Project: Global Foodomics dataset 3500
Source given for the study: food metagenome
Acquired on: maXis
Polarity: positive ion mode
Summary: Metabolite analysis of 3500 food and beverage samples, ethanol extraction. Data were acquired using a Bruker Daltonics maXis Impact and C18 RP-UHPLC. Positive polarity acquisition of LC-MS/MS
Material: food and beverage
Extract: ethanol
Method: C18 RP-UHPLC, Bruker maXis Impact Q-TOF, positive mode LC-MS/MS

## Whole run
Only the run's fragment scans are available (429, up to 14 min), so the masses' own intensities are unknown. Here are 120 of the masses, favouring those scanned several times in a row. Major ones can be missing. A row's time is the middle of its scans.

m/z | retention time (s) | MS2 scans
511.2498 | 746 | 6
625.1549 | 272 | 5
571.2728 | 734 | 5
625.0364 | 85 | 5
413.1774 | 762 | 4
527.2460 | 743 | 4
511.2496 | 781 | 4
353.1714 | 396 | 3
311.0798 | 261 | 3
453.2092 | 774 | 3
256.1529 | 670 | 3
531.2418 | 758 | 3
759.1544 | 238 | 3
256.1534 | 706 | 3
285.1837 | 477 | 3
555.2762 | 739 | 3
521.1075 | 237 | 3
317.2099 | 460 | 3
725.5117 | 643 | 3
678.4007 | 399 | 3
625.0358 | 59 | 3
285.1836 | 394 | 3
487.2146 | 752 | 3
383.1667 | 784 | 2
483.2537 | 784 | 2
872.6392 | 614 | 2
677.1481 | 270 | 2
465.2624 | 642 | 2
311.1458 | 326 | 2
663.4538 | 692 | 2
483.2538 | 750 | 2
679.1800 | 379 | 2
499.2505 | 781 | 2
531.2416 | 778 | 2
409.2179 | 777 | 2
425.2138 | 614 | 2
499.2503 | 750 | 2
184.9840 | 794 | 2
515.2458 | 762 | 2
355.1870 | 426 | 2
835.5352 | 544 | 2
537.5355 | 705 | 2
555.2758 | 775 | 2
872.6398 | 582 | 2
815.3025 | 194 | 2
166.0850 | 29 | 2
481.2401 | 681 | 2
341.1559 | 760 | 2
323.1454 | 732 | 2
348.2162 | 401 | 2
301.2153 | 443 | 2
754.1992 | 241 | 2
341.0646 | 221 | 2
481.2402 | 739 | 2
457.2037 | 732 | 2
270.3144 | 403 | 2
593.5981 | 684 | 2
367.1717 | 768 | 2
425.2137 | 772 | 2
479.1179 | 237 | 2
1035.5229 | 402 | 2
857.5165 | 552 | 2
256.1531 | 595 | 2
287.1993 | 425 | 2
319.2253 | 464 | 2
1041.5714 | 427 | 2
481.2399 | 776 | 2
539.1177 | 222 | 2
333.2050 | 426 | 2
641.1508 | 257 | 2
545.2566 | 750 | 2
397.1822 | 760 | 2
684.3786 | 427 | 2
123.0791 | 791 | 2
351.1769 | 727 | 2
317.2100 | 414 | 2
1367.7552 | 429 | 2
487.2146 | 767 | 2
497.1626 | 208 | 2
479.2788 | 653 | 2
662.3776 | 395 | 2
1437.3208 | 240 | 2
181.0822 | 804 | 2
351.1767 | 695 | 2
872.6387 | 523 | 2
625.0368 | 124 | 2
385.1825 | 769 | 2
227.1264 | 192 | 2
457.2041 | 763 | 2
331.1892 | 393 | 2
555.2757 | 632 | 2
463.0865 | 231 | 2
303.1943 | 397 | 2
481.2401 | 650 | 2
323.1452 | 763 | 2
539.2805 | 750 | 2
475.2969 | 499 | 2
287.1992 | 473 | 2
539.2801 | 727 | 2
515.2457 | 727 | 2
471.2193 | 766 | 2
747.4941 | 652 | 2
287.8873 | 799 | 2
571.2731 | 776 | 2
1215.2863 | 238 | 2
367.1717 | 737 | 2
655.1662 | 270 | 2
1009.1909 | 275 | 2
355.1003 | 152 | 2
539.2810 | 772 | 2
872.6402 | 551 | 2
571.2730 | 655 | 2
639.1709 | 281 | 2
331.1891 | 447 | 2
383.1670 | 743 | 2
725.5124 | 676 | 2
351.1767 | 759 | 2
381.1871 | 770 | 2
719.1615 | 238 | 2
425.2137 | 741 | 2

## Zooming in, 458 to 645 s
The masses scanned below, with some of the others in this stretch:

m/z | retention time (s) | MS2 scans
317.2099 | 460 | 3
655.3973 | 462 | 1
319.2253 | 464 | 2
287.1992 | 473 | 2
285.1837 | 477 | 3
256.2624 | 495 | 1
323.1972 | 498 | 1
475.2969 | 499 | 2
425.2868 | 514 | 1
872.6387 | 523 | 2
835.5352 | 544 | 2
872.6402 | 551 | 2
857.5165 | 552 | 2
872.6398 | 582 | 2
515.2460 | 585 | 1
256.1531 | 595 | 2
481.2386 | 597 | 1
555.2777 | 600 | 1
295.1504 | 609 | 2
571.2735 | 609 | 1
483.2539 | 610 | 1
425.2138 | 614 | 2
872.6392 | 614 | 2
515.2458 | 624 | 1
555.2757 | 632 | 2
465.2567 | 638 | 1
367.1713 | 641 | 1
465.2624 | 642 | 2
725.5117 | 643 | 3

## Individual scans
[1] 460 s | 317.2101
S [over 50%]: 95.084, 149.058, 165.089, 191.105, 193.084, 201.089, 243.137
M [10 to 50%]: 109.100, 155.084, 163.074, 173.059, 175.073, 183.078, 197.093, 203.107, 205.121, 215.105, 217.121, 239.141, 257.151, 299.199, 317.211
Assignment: Composition C20H29O3+; not identified further. Confidence 1.00. Likely class: Prenol lipids.
Assigned peaks: 95.084 C7H11+; 109.100 C8H13+; 149.058 C9H9O2+; 155.084 C12H11+; 163.074 C10H11O2+; 165.089 C10H13O2+; 173.059 C11H9O2+; 175.073 C11H11O2+; 191.105 C12H15O2+; 201.089 C13H13O2+; 205.121 C13H17O2+; 215.105 C14H15O2+; 217.121 C14H17O2+; 239.141 C17H19O+; 243.137 C16H19O2+ (loss of C4H10O); 257.151 C17H21O2+ (loss of C3H8O); 299.199 C20H27O2+ (loss of H2O); 317.211 C20H29O3+ (precursor)

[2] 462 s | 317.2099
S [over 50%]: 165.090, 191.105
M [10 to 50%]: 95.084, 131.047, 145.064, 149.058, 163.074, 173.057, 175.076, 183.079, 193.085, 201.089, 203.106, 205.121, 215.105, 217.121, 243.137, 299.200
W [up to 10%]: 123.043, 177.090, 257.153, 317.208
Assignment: Composition C20H29O3+; not identified further. Confidence 1.00. Likely class: Prenol lipids.
Assigned peaks: 95.084 C7H11+; 131.047 C9H7O+; 145.064 C10H9O+; 149.058 C9H9O2+; 163.074 C10H11O2+; 165.090 C10H13O2+; 173.057 C11H9O2+; 175.076 C11H11O2+; 177.090 C11H13O2+; 191.105 C12H15O2+; 201.089 C13H13O2+; 203.106 C13H15O2+; 205.121 C13H17O2+; 215.105 C14H15O2+; 217.121 C14H17O2+; 243.137 C16H19O2+ (loss of C4H10O); 257.153 C17H21O2+ (loss of C3H8O); 299.200 C20H27O2+ (loss of H2O); 317.208 C20H29O3+ (precursor)

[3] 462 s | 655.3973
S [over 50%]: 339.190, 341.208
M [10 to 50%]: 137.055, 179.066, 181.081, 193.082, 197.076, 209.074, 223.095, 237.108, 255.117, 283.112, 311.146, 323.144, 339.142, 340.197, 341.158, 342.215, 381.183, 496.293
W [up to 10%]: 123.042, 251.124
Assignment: Ion formula probably C40H56NaO6+. Confidence 0.69.
Assigned peaks: 137.055 C6H10NaO2+; 179.066 C8H12NaO3+; 197.076 C8H14NaO4+; 223.095 C12H15O4+; 381.183 C25H26NaO2+

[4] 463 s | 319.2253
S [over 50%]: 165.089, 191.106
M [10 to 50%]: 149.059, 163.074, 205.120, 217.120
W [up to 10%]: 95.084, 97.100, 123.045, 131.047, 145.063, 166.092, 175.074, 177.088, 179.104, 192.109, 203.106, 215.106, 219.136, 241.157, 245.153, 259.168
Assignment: Likely formula C20H30O3 ([M+H]+, ion C20H31O3+). Confidence 0.73. Likely class: Prenol lipids.
Assigned peaks: 95.084 C7H11+; 97.100 C7H13+; 131.047 C9H7O+; 145.063 C10H9O+; 149.059 C9H9O2+; 163.074 C10H11O2+; 165.089 C10H13O2+; 175.074 C11H11O2+; 177.088 C11H13O2+; 179.104 C11H15O2+; 191.106 C12H15O2+; 203.106 C13H15O2+; 205.120 C13H17O2+; 217.120 C14H17O2+; 219.136 C14H19O2+; 241.157 C17H21O+; 245.153 C16H21O2+ (loss of C4H10O); 259.168 C17H23O2+ (loss of C3H8O)

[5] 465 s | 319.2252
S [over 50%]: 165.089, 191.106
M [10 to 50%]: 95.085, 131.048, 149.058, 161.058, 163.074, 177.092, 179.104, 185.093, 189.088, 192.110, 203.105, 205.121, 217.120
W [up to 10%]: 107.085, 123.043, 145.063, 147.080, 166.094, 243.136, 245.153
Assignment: Likely formula C20H30O3 ([M+H]+, ion C20H31O3+). Confidence 0.71. Likely class: Prenol lipids.
Assigned peaks: 95.085 C7H11+; 107.085 C8H11+; 131.048 C9H7O+; 145.063 C10H9O+; 147.080 C10H11O+; 149.058 C9H9O2+; 161.058 C10H9O2+; 163.074 C10H11O2+; 165.089 C10H13O2+; 179.104 C11H15O2+; 189.088 C12H13O2+; 191.106 C12H15O2+; 203.105 C13H15O2+; 205.121 C13H17O2+; 217.120 C14H17O2+; 245.153 C16H21O2+ (loss of C4H10O)

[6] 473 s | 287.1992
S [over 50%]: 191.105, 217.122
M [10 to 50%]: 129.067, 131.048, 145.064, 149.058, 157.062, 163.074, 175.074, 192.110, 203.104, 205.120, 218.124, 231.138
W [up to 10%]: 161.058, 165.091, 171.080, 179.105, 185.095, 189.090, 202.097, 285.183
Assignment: Composition C19H27O2+; not identified further. Confidence 0.99.
Assigned peaks: 129.067 C10H9+; 131.048 C9H7O+; 145.064 C10H9O+; 149.058 C9H9O2+; 157.062 C11H9O+; 161.058 C10H9O2+; 163.074 C10H11O2+; 165.091 C10H13O2+; 171.080 C12H11O+; 175.074 C11H11O2+; 179.105 C11H15O2+; 185.095 C13H13O+; 189.090 C12H13O2+ (loss of C7H14); 191.105 C12H15O2+ (loss of C7H12); 203.104 C13H15O2+ (loss of C6H12); 205.120 C13H17O2+ (loss of C6H10); 217.122 C14H17O2+ (loss of C5H10); 231.138 C15H19O2+ (loss of C4H8)

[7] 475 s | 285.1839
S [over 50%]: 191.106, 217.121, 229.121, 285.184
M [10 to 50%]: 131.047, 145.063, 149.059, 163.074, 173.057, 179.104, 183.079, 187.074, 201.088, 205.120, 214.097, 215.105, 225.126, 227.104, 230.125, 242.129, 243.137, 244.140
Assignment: Composition C19H25O2+; not identified further. Confidence 0.99.
Assigned peaks: 131.047 C9H7O+; 145.063 C10H9O+; 149.059 C9H9O2+; 163.074 C10H11O2+; 173.057 C11H9O2+; 179.104 C11H15O2+; 183.079 C13H11O+; 187.074 C12H11O2+ (loss of C7H14); 191.106 C12H15O2+ (loss of C7H10); 201.088 C13H13O2+ (loss of C6H12); 205.120 C13H17O2+ (loss of C6H8); 215.105 C14H15O2+ (loss of C5H10); 217.121 C14H17O2+ (loss of C5H8); 225.126 C16H17O+ (loss of C3H8O); 227.104 C15H15O2+ (loss of C4H10); 229.121 C15H17O2+ (loss of C4H8); 243.137 C16H19O2+ (loss of C3H6); 285.184 C19H25O2+ (precursor)

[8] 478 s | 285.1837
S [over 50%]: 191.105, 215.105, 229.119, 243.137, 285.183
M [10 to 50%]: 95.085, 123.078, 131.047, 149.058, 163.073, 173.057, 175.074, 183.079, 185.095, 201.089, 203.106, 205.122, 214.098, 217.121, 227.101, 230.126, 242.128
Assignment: Composition C19H25O2+; not identified further. Confidence 0.99.
Assigned peaks: 95.085 C7H11+; 123.078 C8H11O+; 131.047 C9H7O+; 149.058 C9H9O2+; 163.073 C10H11O2+; 173.057 C11H9O2+; 175.074 C11H11O2+; 183.079 C13H11O+; 185.095 C13H13O+; 191.105 C12H15O2+ (loss of C7H10); 201.089 C13H13O2+ (loss of C6H12); 203.106 C13H15O2+ (loss of C6H10); 205.122 C13H17O2+ (loss of C6H8); 215.105 C14H15O2+ (loss of C5H10); 217.121 C14H17O2+ (loss of C5H8); 229.119 C15H17O2+ (loss of C4H8); 243.137 C16H19O2+ (loss of C3H6); 285.183 C19H25O2+ (precursor)

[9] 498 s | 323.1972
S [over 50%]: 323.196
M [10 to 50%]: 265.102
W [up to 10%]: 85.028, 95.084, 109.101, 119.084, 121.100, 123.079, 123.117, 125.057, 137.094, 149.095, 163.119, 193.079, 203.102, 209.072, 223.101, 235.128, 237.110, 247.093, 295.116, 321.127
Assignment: Low-mass fragments fit 123.117 C9H15+, 109.101 C8H13+.

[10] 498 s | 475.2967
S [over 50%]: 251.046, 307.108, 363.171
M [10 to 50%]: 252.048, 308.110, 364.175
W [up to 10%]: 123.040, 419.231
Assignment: Likely formula C28H43O4P ([M+H]+, ion C28H44O4P+). Confidence 0.89. Likely class: Organic phosphoric acids and derivatives.
Assigned peaks: 307.108 C16H20O4P+; 363.171 C20H28O4P+; 419.231 C24H36O4P+ (loss of C4H8)

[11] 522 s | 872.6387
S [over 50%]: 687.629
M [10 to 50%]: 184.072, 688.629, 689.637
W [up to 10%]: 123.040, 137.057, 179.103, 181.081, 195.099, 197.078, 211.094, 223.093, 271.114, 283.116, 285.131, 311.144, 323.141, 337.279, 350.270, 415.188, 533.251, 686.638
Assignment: phosphatidylserine; PS 42:2; C48H90NO10P; [M+H]+. Only the total of carbons and double bonds is known.
Assigned peaks: 137.057 C8H9O2+; 179.103 C11H15O2+; 195.099 C11H15O3+; 197.078 C10H13O4+; 211.094 C11H15O4+; 223.093 C12H15O4+; 271.114 C13H19O6+; 283.116 C14H19O6+; 285.131 C14H21O6+; 533.251 C25H42O10P+

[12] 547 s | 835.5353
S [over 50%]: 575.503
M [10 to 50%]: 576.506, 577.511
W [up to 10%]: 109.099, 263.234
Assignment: A weak lead: PI 34:2, C43H79O13P, [M+H]+. Confidence 0.62.
Assigned peaks: 109.099 C8H13+; 263.234 C18H31O+; 575.503 C37H67O4+

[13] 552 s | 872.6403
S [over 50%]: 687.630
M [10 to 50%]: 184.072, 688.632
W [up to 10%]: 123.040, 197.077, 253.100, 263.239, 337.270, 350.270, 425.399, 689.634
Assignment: Likely formula C48H90NO10P ([M+H]+, ion C48H91NO10P+). Confidence 0.92.
Assigned peaks: 197.077 C10H13O4+; 253.100 C20H13+; 337.270 C21H37O3+

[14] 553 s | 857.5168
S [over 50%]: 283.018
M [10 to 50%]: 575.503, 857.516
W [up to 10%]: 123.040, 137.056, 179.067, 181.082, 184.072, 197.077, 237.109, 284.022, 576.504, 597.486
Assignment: Ion formula probably C43H79NaO13P+. Confidence 0.58.
Assigned peaks: 137.056 C6H10NaO2+; 575.503 C37H67O4+; 857.516 C43H79NaO13P+ (precursor)

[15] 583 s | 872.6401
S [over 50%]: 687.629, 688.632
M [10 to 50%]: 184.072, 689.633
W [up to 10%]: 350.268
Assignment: Likely formula C48H90NO10P ([M+H]+, ion C48H91NO10P+). Confidence 0.91. Likely class: Glycerophospholipids.
Assigned peaks: 184.072 C5H15NO4P+; 350.268 C21H36NO3+

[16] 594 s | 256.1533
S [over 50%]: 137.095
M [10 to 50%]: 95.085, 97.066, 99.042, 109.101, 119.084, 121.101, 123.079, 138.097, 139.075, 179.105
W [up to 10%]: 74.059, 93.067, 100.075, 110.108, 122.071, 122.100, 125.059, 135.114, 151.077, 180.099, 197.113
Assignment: Composition C13H22NO4+; not identified further. Confidence 0.97.
Assigned peaks: 74.059 C3H8NO+; 95.085 C7H11+; 99.042 C5H7O2+; 100.075 C5H10NO+; 109.101 C8H13+; 119.084 C9H11+; 121.101 C9H13+; 123.079 C8H11O+; 125.059 C7H9O2+; 135.114 C10H15+; 137.095 C9H13O+; 139.075 C8H11O2+; 179.105 C11H15O2+ (loss of C2H7NO2); 180.099 C10H14NO2+ (loss of C3H8O2)

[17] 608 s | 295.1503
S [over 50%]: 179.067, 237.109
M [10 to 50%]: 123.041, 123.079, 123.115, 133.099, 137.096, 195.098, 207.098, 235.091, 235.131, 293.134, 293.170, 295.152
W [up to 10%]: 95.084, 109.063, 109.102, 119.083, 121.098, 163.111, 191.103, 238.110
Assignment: Neutral losses: C6H10O5 to 133.099. Candidate ion formulas, none certain: C16H23O5+, score 0.13.

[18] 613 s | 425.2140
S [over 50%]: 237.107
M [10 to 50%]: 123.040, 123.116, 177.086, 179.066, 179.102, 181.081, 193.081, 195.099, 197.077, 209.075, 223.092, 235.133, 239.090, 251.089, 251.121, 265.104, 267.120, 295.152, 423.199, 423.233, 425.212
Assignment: Likely formula C20H34O8 ([M+Na]+, ion C20H34NaO8+). Confidence 0.89.
Assigned peaks: 123.116 C9H15+; 177.086 C9H14NaO2+; 179.066 C8H12NaO3+; 179.102 C9H16NaO2+; 235.133 C14H19O3+; 239.090 C12H15O5+; 251.089 C11H16NaO5+; 251.121 C12H20NaO4+; 265.104 C12H18NaO5+; 425.212 C20H34NaO8+ (precursor)

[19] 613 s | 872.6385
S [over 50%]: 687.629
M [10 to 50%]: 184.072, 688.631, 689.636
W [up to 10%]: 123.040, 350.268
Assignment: Level 3: PS 42:2 | C48H90NO10P | [M+H]+.
Assigned peaks: 350.268 C21H36NO3+

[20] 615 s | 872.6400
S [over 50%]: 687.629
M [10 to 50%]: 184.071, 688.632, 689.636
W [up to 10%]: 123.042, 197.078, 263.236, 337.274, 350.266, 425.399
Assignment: Likely formula C48H90NO10P ([M+H]+, ion C48H91NO10P+). Confidence 0.92.
Assigned peaks: 184.071 C5H15NO4P+; 197.078 C10H13O4+; 263.236 C18H31O+; 350.266 C21H36NO3+

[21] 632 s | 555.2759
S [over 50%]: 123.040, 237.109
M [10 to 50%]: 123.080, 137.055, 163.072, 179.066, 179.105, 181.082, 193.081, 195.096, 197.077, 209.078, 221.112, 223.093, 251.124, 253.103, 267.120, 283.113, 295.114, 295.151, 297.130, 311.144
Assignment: Candidate ion formulas, none certain: C26H44NaO11+, score 0.13.

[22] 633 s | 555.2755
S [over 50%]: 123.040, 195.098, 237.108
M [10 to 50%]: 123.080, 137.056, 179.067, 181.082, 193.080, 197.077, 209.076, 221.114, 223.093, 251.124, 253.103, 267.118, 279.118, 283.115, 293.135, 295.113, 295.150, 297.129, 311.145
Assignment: Candidate ion formulas, none certain: C26H44NaO11+, score 0.11.

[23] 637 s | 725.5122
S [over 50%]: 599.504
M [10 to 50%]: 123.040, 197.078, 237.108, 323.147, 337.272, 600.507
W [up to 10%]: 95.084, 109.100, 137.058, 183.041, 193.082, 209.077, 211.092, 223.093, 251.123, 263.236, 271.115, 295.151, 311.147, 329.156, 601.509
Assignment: Likely CCCCCC=CCC=CCCCCCCCC(=O)OCC(COP(=O)(O)OCC)OC(=O)CCCCCCCC=CCC=CCCCCC or a close isomer (C41H73O8P, [M+H]+). Confidence 0.74. Likely class: Glycerophospholipids.
Assigned peaks: 95.084 C7H11+; 109.100 C8H13+; 137.058 C8H9O2+; 197.078 C10H13O4+; 223.093 C12H15O4+; 251.123 C14H19O4+; 263.236 C18H31O+; 295.151 C16H23O5+; 337.272 C21H37O3+
Structure candidates for C41H73O8P [M+H]+, most likely first: CCCCCC=CCC=CCCCCCCCC(=O)OCC(COP(=O)(O)OCC)OC(=O)CCCCCCCC=CCC=CCCCCC: 0.21; CCC=CCC=CCC=CCCCCCCCCCC(=O)OC(COC(=O)CCCCCCCC=CCCCCCC)COP(=O)(O)OCC: 0.10; CCCCC=CCCCCCCCC(=O)OCC(COP(=O)(O)OCC)OC(=O)CCCCCCCCC=CCC=CCC=CCCCCC: 0.05; CCCCC=CCC=CCCCCCCCC(=O)OCC(COP(=O)(O)OCC)OC(=O)CCCCCCCC=CCC=CCCCCCC: 0.04; CCCC=CCC=CCCCCCCCC(=O)OCC(COP(=O)(O)OCC)OC(=O)CCCCCCCCCC=CCC=CCCCCC: 0.04; not listed: 0.56

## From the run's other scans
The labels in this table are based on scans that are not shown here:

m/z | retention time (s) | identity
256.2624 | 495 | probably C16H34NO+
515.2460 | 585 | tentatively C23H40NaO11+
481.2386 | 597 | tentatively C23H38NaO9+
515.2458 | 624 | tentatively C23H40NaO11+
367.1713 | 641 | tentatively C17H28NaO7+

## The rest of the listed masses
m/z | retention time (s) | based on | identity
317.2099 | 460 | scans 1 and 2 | C20H29O3+
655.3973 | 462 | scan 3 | tentatively C40H56NaO6+
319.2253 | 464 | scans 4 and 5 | probably C20H30O3 [M+H]+
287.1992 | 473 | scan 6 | C19H27O2+
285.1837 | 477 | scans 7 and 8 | C19H25O2+
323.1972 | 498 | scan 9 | unknown
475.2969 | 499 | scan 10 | probably C28H43O4P [M+H]+
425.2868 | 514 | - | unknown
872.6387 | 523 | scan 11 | PS 42:2, C48H90NO10P [M+H]+
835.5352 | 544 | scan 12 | tentatively PI 34:2, C43H79O13P [M+H]+
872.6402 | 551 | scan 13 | probably C48H90NO10P [M+H]+
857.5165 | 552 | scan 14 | tentatively C43H79NaO13P+
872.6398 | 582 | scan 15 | probably C48H90NO10P [M+H]+
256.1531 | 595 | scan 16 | C13H22NO4+
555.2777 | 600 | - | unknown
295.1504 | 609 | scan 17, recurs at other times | unknown (perhaps background, or a peak's tail)
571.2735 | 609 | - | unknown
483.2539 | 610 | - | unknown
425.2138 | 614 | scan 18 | probably C20H34O8 [M+Na]+
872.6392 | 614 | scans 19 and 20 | PS 42:2, C48H90NO10P [M+H]+
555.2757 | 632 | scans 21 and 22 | unknown
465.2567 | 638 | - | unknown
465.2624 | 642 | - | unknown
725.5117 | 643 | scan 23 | likely CCCCCC=CCC=CCCCCCCCC(=O)OCC(COP(=O)(O)OCC)OC(=O)CCCCCCCC=CCC=CCCCCC or an isomer, C41H73O8P [M+H]+